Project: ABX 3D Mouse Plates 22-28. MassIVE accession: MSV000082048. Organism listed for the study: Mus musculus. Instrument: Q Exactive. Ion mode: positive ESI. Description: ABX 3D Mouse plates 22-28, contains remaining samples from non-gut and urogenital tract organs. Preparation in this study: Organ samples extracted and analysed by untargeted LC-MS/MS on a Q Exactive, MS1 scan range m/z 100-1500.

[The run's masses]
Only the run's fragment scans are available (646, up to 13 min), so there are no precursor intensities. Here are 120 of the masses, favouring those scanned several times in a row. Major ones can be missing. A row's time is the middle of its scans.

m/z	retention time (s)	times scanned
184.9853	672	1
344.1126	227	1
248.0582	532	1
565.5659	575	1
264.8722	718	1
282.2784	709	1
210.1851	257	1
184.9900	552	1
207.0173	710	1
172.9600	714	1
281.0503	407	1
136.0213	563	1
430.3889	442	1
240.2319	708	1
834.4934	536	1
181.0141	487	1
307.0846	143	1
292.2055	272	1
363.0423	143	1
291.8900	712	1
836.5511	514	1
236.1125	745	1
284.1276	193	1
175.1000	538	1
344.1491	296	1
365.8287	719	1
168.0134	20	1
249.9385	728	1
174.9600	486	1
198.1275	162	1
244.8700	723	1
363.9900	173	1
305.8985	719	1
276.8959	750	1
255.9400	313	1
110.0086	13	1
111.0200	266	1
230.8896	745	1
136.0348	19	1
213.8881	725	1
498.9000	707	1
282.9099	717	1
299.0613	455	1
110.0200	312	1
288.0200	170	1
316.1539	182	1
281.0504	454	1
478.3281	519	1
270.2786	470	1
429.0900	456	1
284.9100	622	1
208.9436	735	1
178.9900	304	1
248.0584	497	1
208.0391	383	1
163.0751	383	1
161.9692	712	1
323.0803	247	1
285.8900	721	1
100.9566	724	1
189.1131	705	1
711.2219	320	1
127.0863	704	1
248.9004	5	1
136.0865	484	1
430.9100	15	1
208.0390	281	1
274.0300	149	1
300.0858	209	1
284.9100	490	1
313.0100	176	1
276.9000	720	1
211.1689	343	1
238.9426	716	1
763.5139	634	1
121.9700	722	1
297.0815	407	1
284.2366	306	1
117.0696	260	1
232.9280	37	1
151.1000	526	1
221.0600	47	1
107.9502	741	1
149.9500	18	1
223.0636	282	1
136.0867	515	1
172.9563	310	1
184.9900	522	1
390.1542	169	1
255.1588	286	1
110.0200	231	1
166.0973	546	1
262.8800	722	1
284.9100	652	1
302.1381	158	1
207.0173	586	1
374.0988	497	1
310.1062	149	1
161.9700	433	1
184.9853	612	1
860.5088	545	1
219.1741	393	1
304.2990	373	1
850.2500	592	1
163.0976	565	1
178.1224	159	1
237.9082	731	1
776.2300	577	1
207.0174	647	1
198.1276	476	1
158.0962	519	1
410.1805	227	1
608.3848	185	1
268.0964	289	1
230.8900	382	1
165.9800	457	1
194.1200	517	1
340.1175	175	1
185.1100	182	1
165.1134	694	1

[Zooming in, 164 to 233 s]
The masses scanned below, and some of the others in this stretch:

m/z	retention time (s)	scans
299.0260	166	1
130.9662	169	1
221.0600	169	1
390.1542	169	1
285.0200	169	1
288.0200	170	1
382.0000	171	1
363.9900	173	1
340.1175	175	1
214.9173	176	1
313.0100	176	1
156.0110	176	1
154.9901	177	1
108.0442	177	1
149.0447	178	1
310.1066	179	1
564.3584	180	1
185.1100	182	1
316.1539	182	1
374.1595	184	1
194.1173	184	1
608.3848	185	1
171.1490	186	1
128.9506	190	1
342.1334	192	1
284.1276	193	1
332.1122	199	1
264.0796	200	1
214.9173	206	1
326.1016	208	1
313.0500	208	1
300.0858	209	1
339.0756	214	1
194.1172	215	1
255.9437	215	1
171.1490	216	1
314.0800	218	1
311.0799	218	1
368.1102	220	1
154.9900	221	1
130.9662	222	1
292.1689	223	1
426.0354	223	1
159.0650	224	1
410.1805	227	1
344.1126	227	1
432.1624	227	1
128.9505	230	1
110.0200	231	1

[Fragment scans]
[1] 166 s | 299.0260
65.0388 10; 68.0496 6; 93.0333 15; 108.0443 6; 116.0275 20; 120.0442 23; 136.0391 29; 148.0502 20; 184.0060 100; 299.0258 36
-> Fragment formulas: 184.0060 C7H6NO3S+, 148.0502 C7H6N3O+, 136.0391 C7H6NO2+, 120.0442 C7H6NO+. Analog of sulfamethizole (Cc1nnc(NS(=O)(=O)c2ccc(N)cc2)s1); mass difference +27.9949, +CO. (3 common, 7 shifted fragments) Formula C10H10N4O3S2, [M+H]+. The link is tentative.

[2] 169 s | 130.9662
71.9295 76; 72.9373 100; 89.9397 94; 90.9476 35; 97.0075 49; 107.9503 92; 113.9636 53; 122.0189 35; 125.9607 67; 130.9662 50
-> Probably not a sample metabolite as such: iron adduct ion, FeC2H5NO2+. (p = 0.97)

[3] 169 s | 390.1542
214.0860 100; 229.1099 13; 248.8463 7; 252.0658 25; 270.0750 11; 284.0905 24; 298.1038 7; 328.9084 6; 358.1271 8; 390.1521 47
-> Assigned product ions: 284.0905 C16H14NO4+, 270.0750 C15H12NO4+, 214.0860 C13H12NO2+. C20H24NO7+; most likely C20H23NO7 as [M+H]+. No structure assigned. (p = 0.74)

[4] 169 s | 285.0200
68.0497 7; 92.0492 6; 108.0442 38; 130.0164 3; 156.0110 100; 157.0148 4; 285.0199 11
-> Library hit: Sulfachloropyridazine; C10H9ClN4O2S; [M+H]+; Nc1ccc(S(=O)(=O)Nc2ccc(Cl)nn2)cc1. The isomer Sulfaclozine (Nc1ccc(S(=O)(=O)Nc2cncc(Cl)n2)cc1) fits about as well. Class: Benzenoids / Benzene and substituted derivatives.

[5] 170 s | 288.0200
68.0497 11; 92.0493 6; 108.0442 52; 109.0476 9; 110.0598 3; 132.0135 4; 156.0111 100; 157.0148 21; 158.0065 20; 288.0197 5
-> Fragment formulas: 156.0111 C6H6NO2S+, 108.0442 C6H6NO+, 92.0493 C6H6N+, 68.0497 C4H6N+. Tentatively Cc1onc(NS(=O)(=O)c2ccc(N)cc2)c1Cl (C10H10ClN3O3S, [M+H]+). (p = 0.67).
Possible structures for C10H10ClN3O3S [M+H]+ (probability): Cc1onc(NS(=O)(=O)c2ccc(N)cc2)c1Cl, p=0.67; not listed, p=0.33

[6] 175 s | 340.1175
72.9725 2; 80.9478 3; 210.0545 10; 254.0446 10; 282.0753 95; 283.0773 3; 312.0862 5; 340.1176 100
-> Fragment formulas: 282.0753 C16H12NO4+, 254.0446 C14H8NO4+. Tentative composition C19H18NO5+. (p = 0.73)

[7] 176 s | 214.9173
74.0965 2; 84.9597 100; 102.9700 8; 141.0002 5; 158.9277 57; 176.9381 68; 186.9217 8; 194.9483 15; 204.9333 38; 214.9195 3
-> Likely inorganic or metal-containing ion. (p = 0.80)

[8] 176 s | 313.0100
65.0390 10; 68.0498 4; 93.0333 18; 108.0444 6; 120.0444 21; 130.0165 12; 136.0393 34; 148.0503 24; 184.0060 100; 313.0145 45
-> No confident match or formula.

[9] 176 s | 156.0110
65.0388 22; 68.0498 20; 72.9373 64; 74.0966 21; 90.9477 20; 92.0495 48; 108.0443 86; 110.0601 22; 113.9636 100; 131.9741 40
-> Mass differences fit C3H6 to 113.9636. Peaks explained: 113.9636 C3NO2S+, 108.0443 C6H6NO+. C6H6NO2S+; most likely C6H5NO2S as [M+H]+. No structure assigned. (p = 0.85)

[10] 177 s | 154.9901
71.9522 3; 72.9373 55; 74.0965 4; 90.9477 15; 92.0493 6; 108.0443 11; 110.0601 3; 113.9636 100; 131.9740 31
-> Likely inorganic or metal-containing ion. (p = 0.80)

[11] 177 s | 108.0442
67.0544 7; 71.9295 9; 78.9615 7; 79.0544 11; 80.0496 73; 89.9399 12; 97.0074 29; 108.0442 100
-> Mass differences fit CO to 80.0496. C6H6NO+; most likely C6H5NO as [M+H]+. No structure assigned. (p = 0.84).
Possible structures (probability): Pyridine-3-carbaldehyde, O=Cc1cccnc1 as [M+H]+, p=0.18; 5-(hydroxymethyl)-1H-pyrrole-2-carbaldehyde, O=Cc1ccc(CO)[nH]1 as [M+H-H2O]+, p=0.03; 3-(hydroxymethyl)-1H-pyrrole-2-carbaldehyde, O=Cc1[nH]ccc1CO as [M+H-H2O]+, p=0.03; not listed, p=0.76

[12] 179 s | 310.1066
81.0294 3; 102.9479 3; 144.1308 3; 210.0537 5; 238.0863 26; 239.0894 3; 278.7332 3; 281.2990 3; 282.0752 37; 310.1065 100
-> Mass differences fit C2H4 to 282.0752. Peaks explained: 282.0752 C16H12NO4+, 238.0863 C15H12NO2+. Tentative composition C18H16NO4+. (p = 0.58)

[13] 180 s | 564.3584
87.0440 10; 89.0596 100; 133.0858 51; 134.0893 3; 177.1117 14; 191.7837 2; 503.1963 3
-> [M+NH4]+ of C24H50O13. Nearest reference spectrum dodecaethylene glycol, OCCOCCOCCOCCOCCOCCOCCOCCOCCOCCOCCOCCO; the fit is partial, so an isomer is as likely. Compound class: Organooxygen compounds.

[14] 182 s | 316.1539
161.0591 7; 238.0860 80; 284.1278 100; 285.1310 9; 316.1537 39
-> Fragments: 284.1278 C17H18NO3+, 238.0860 C15H12NO2+, 161.0591 C10H9O2+. Composition C18H22NO4+; not identified further. (p = 0.97).
Possible structures for C18H21NO4 [M+H]+ (probability): COC12C=CC(O)C3Oc4c(O)ccc5c4C31CCN(C)C2C5, p=0.12; not listed, p=0.88

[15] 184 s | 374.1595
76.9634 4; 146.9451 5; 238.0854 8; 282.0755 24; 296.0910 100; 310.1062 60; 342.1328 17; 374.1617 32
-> Peaks explained: 310.1062 C18H16NO4+, 296.0910 C17H14NO4+. C20H24NO6+; most likely C20H23NO6 as [M+H]+. No structure assigned. (p = 0.95)

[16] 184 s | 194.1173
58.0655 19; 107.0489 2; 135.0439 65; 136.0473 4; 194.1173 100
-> Mass differences fit C3H9N to 135.0439. Peaks explained: 135.0439 C8H7O2+, 58.0655 C3H8N+. Tentatively (4-carboxyphenyl)methyl-trimethylazanium, C[N+](C)(C)Cc1ccc(C(=O)O)cc1 (C11H16NO2, [M]+). (p = 0.58).
Possible structures for C11H16NO2 [M]+ (probability): (4-carboxyphenyl)methyl-trimethylazanium, C[N+](C)(C)Cc1ccc(C(=O)O)cc1, p=0.58; (3-carboxyphenyl)methyl-trimethylazanium, C[N+](C)(C)Cc1cccc(C(=O)O)c1, p=0.06; not listed, p=0.36

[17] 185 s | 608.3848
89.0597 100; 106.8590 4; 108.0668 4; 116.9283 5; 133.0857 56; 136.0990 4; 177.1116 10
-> Fragment formulas: 177.1116 C8H17O4+, 133.0857 C6H13O3+, 89.0597 C4H9O2+. Best structure, with high confidence: HO-PEG13-OH, OCCOCCOCCOCCOCCOCCOCCOCCOCCOCCOCCOCCOCCO (C26H54O14, [M+NH4]+). (p = 0.95). Class: Organooxygen compounds.
Possible structures for C26H54O14 [M+NH4]+ (probability): HO-PEG13-OH, OCCOCCOCCOCCOCCOCCOCCOCCOCCOCCOCCOCCOCCO, p=0.95; not listed, p=0.05

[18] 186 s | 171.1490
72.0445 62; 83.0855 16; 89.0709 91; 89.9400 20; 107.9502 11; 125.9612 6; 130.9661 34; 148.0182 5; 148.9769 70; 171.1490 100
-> Assigned ions: 89.0709 C3H9N2O+, 72.0445 C3H6NO+. Tentatively 3-Cyclohexyl-1,1-dimethylurea, CN(C)C(=O)NC1CCCCC1 (C9H18N2O, [M+H]+). (p = 0.60).
Possible structures for C9H18N2O [M+H]+ (probability): 3-Cyclohexyl-1,1-dimethylurea, CN(C)C(=O)NC1CCCCC1, p=0.60; not listed, p=0.40

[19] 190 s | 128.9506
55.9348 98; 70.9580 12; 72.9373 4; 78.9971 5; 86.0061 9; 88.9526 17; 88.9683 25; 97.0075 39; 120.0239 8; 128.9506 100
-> Likely inorganic or metal-containing ion. (p = 0.80)

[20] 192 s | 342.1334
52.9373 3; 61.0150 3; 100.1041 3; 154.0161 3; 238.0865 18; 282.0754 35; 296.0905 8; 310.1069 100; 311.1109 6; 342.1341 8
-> Mass differences fit CH4O to 310.1069. Peaks explained: 310.1069 C18H16NO4+, 282.0754 C16H12NO4+, 238.0865 C15H12NO2+. Tentative composition C19H20NO5+. (p = 0.60)

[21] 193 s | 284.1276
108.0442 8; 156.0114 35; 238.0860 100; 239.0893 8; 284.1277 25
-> Mass differences fit C2H6O to 238.0860. Peaks explained: 238.0860 C15H12NO2+, 108.0442 C6H6NO+. C17H18NO3+; most likely C17H17NO3 as [M+H]+. No structure assigned. (p = 0.77)

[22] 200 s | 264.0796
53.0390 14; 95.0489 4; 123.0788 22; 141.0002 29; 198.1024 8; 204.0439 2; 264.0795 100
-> Fragments: 198.1024 C12H12N3+, 141.0002 C6H5O2S+, 95.0489 C6H7O+, 53.0390 C4H5+. Likely N-(4,6-dimethylpyrimidin-2-yl)benzenesulfonamide, Cc1cc(C)nc(NS(=O)(=O)c2ccccc2)n1 (C12H13N3O2S, [M+H]+). (p = 0.76). Class: Benzene and substituted derivatives.
Possible structures for C12H13N3O2S [M+H]+ (probability): N-(4,6-dimethylpyrimidin-2-yl)benzenesulfonamide, Cc1cc(C)nc(NS(=O)(=O)c2ccccc2)n1, p=0.76; not listed, p=0.24

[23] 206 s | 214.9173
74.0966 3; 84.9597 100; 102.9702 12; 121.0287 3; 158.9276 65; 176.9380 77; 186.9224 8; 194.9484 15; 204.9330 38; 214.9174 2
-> Likely inorganic or metal-containing ion. (p = 0.80)

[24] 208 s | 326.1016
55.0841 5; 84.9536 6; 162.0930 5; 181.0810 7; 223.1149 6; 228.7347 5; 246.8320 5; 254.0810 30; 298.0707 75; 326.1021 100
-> Mass differences fit C2H4 to 298.0707. Assigned product ions: 298.0707 C16H12NO5+, 254.0810 C15H12NO3+. Tentative composition C18H16NO5+. (p = 0.74).
Possible structures (probability): CCOC(=O)n1c(-c2ccc(O)cc2)cc(=O)c2ccc(O)cc21 as [M+H]+, p=0.27; CCOC(=O)n1c(-c2ccc(O)cc2)cc(=O)c2cc(O)ccc21 as [M+H]+, p=0.07; CCOC(=O)C1=C(N)Oc2c(oc(CO)cc2=O)C1c1ccccc1 as [M+H-H2O]+, p=0.04; not listed, p=0.62

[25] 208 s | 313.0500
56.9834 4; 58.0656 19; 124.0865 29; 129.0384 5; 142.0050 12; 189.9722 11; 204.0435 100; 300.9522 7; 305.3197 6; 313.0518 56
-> No annotation.

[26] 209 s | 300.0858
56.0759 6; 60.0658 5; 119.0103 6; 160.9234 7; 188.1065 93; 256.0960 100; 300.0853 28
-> Mass differences fit CO2 to 256.0960. Candidate ion formulas, none certain: C16H14NO5+ 0.72. Top candidate: [M+H]+ of C16H13NO5.

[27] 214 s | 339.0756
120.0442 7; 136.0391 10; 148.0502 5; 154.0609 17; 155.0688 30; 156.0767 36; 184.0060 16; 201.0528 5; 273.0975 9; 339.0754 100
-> Assigned product ions: 273.0975 C13H13N4O3+, 184.0060 C7H6NO3S+, 156.0767 C6H10N3O2+, 154.0609 C6H8N3O2+, 136.0391 C7H6NO2+, 120.0442 C7H6NO+. C13H15N4O5S+; most likely C13H14N4O5S as [M+H]+. No structure assigned. (p = 1.00). Class: Benzene and substituted derivatives.
Possible structures for C13H14N4O5S [M+H]+ (probability): COc1cc(NS(=O)(=O)c2ccc(NC=O)cc2)nc(OC)n1, p=0.49; COc1cc(OC)nc(NS(=O)(=O)c2ccc(NC=O)cc2)n1 (in silico), p=0.06; not listed, p=0.45

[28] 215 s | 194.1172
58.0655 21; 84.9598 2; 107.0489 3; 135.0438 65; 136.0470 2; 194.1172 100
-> Mass differences fit C3H9N to 135.0438. Fragment formulas: 135.0438 C8H7O2+, 58.0655 C3H8N+. Tentatively (4-carboxyphenyl)methyl-trimethylazanium, C[N+](C)(C)Cc1ccc(C(=O)O)cc1 (C11H16NO2, [M]+). (p = 0.58).
Possible structures for C11H16NO2 [M]+ (probability): (4-carboxyphenyl)methyl-trimethylazanium, C[N+](C)(C)Cc1ccc(C(=O)O)cc1, p=0.58; (3-carboxyphenyl)methyl-trimethylazanium, C[N+](C)(C)Cc1cccc(C(=O)O)c1, p=0.06; not listed, p=0.36

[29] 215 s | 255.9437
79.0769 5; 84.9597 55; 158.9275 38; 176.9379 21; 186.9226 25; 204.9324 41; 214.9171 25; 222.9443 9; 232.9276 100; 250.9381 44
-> Likely inorganic or metal-containing ion. (p = 0.80)

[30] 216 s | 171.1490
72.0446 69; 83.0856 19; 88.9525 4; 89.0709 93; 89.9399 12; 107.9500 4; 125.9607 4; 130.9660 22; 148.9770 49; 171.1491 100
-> Assigned product ions: 89.0709 C3H9N2O+, 83.0856 C6H11+, 72.0446 C3H6NO+. Tentatively 3-Cyclohexyl-1,1-dimethylurea, CN(C)C(=O)NC1CCCCC1 (C9H18N2O, [M+H]+). (p = 0.59).
Possible structures for C9H18N2O [M+H]+ (probability): 3-Cyclohexyl-1,1-dimethylurea, CN(C)C(=O)NC1CCCCC1, p=0.59; not listed, p=0.41

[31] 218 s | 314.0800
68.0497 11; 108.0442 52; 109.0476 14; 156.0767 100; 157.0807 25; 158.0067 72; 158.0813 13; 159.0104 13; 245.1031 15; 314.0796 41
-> No annotation.

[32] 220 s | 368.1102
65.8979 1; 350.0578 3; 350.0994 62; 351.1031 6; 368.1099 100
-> Mass differences fit H2O to 350.0994. C18H19NNaO6+; most likely C18H19NO6 as [M+Na]+. No structure assigned. This ion alone may not settle the call. (p = 0.86)

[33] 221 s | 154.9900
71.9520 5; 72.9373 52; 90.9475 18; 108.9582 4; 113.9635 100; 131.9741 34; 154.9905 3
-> Likely inorganic or metal-containing ion. (p = 0.80)

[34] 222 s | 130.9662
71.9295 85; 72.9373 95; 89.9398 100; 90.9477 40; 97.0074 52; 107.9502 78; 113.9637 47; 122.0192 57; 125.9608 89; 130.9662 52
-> Probably not a sample metabolite as such: iron adduct ion, FeC2H5NO2+. (p = 0.97)

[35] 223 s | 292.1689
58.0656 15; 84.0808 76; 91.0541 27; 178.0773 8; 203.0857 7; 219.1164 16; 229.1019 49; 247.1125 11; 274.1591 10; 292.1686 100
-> Assigned product ions: 219.1164 C17H15+, 91.0541 C7H7+, 84.0808 C5H10N+, 58.0656 C3H8N+. C20H22NO+; most likely C20H21NO as [M+H]+. No structure assigned. (p = 0.91). Class: Dibenzocycloheptenes.
Possible structures for C20H21NO [M+H]+ (probability): CN(C)CCC=C1c2ccccc2C2OC2c2ccccc21, p=0.24; CN(C)CCC=C1c2ccccc2CC(=O)c2ccccc21 (in silico), p=0.14; not listed, p=0.62

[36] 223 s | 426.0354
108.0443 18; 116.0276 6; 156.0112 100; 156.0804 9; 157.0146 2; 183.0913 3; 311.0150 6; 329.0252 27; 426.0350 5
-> Assigned ions: 156.0804 C11H10N+, 156.0112 C6H6NO2S+, 108.0443 C6H6NO+. C15H16N5O4S3+; most likely C15H15N5O4S3 as [M+H]+. No structure assigned. (p = 0.99). Class: Benzene and substituted derivatives.
Possible structures for C15H15N5O4S3 [M+H]+ (probability): Cc1nnc(NS(=O)(=O)c2ccc(NS(=O)(=O)c3ccc(N)cc3)cc2)s1 (in silico), p=0.22; not listed, p=0.78

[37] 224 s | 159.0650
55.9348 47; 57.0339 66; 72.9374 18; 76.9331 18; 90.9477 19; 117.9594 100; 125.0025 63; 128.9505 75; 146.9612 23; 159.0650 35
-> Composition C7H11O4+; not identified further. This scan alone may not settle the call. Much of the strong signal is not assigned to this ion.

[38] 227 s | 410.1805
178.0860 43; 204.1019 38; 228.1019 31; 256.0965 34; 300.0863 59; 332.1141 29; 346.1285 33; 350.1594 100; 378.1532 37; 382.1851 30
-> Mass differences fit CO to 382.1851, C2H4O2 to 350.1594. Fragment formulas: 350.1594 C18H24NO6+, 204.1019 C12H14NO2+, 178.0860 C10H12NO2+. C20H28NO8+; most likely C20H27NO8 as [M+H]+. No structure assigned. (p = 0.84)

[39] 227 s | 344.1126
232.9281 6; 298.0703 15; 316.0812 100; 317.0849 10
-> Mass differences fit C2H4 to 316.0812, C2H6O to 298.0703. Fragment formulas: 316.0812 C16H14NO6+, 298.0703 C16H12NO5+. C18H18NO6+; most likely C18H17NO6 as [M+H]+. No structure assigned. (p = 0.76)

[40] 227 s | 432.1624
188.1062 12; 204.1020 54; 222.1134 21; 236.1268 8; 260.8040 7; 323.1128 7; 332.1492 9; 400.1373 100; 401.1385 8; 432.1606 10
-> Comes out with scan 38, and together they fit one molecule, C20H27NO8, as [M+H]+ there and [M+Na]+ here. So this ion is probably C20H27NNaO8+.

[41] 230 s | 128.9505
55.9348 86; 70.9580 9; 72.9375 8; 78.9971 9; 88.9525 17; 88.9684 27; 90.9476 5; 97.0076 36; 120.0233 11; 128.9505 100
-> Likely inorganic or metal-containing ion. (p = 0.80)

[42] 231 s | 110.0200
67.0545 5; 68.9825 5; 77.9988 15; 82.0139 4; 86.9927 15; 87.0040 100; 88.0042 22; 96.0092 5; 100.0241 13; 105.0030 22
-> Likely inorganic or metal-containing ion. (p = 0.65)

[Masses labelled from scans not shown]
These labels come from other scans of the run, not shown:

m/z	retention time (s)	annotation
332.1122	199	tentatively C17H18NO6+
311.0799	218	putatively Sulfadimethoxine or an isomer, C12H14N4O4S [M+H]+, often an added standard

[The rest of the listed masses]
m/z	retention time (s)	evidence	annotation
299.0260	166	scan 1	probably C10H10N4O3S2 [M+H]+
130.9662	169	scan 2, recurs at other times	probably an iron adduct ion (perhaps background, or a peak's tail)
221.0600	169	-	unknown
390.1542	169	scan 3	probably C20H23NO7 [M+H]+
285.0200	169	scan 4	putatively Sulfachloropyridazine or an isomer, C10H9ClN4O2S [M+H]+, often an added standard
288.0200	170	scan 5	tentatively Cc1onc(NS(=O)(=O)c2ccc(N)cc2)c1Cl, C10H10ClN3O3S [M+H]+, often an added standard
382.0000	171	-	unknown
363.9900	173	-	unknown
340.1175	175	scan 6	tentatively C19H18NO5+
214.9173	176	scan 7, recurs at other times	probably an inorganic or metal-containing ion (perhaps background, or a peak's tail)
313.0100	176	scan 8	unknown
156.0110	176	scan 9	probably C6H5NO2S [M+H]+
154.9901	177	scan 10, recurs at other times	probably an inorganic or metal-containing ion (perhaps background, or a peak's tail)
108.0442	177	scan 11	probably C6H5NO [M+H]+
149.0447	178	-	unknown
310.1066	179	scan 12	tentatively C18H16NO4+
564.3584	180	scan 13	tentatively dodecaethylene glycol or an isomer, C24H50O13 [M+NH4]+, usually a lab contaminant
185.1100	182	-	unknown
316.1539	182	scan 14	C18H22NO4+
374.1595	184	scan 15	probably C20H23NO6 [M+H]+
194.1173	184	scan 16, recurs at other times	tentatively (4-carboxyphenyl)methyl-trimethylazanium, C11H16NO2 [M]+, usually a lab contaminant (perhaps background, or a peak's tail)
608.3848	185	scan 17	HO-PEG13-OH, C26H54O14 [M+NH4]+, usually a lab contaminant
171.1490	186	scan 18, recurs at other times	tentatively 3-Cyclohexyl-1,1-dimethylurea, C9H18N2O [M+H]+ (perhaps background, or a peak's tail)
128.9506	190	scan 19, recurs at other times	probably an inorganic or metal-containing ion (perhaps background, or a peak's tail)
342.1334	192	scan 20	tentatively C19H20NO5+
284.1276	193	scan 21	probably C17H17NO3 [M+H]+
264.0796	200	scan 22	likely N-(4,6-dimethylpyrimidin-2-yl)benzenesulfonamide, C12H13N3O2S [M+H]+, often an added standard
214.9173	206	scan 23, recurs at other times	probably an inorganic or metal-containing ion (perhaps background, or a peak's tail)
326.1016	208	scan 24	tentatively C18H16NO5+
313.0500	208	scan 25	unknown
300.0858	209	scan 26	unknown
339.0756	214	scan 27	probably C13H14N4O5S [M+H]+
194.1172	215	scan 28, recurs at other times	tentatively (4-carboxyphenyl)methyl-trimethylazanium, C11H16NO2 [M]+, usually a lab contaminant (perhaps background, or a peak's tail)
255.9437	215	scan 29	probably an inorganic or metal-containing ion
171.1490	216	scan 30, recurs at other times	tentatively 3-Cyclohexyl-1,1-dimethylurea, C9H18N2O [M+H]+ (perhaps background, or a peak's tail)
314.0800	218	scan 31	unknown
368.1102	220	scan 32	probably C18H19NO6 [M+Na]+
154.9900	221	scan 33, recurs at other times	probably an inorganic or metal-containing ion (perhaps background, or a peak's tail)
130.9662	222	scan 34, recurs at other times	probably an iron adduct ion (perhaps background, or a peak's tail)
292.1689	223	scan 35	probably C20H21NO [M+H]+
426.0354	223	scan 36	probably C15H15N5O4S3 [M+H]+
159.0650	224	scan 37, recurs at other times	probably C7H11O4+ (the spectrum may be mixed) (perhaps background, or a peak's tail)
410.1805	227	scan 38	probably C20H27NO8 [M+H]+
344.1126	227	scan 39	probably C18H17NO6 [M+H]+
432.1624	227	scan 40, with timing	probably [M+Na]+ of the molecule that gives 410.1805 (C20H27NO8)
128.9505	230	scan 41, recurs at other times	probably an inorganic or metal-containing ion (perhaps background, or a peak's tail)
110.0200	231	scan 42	probably an inorganic or metal-containing ion

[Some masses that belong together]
- At 227 s, 2 masses probably come from one molecule, C20H27NO8: 410.1805 [M+H]+ and 432.1624 [M+Na]+.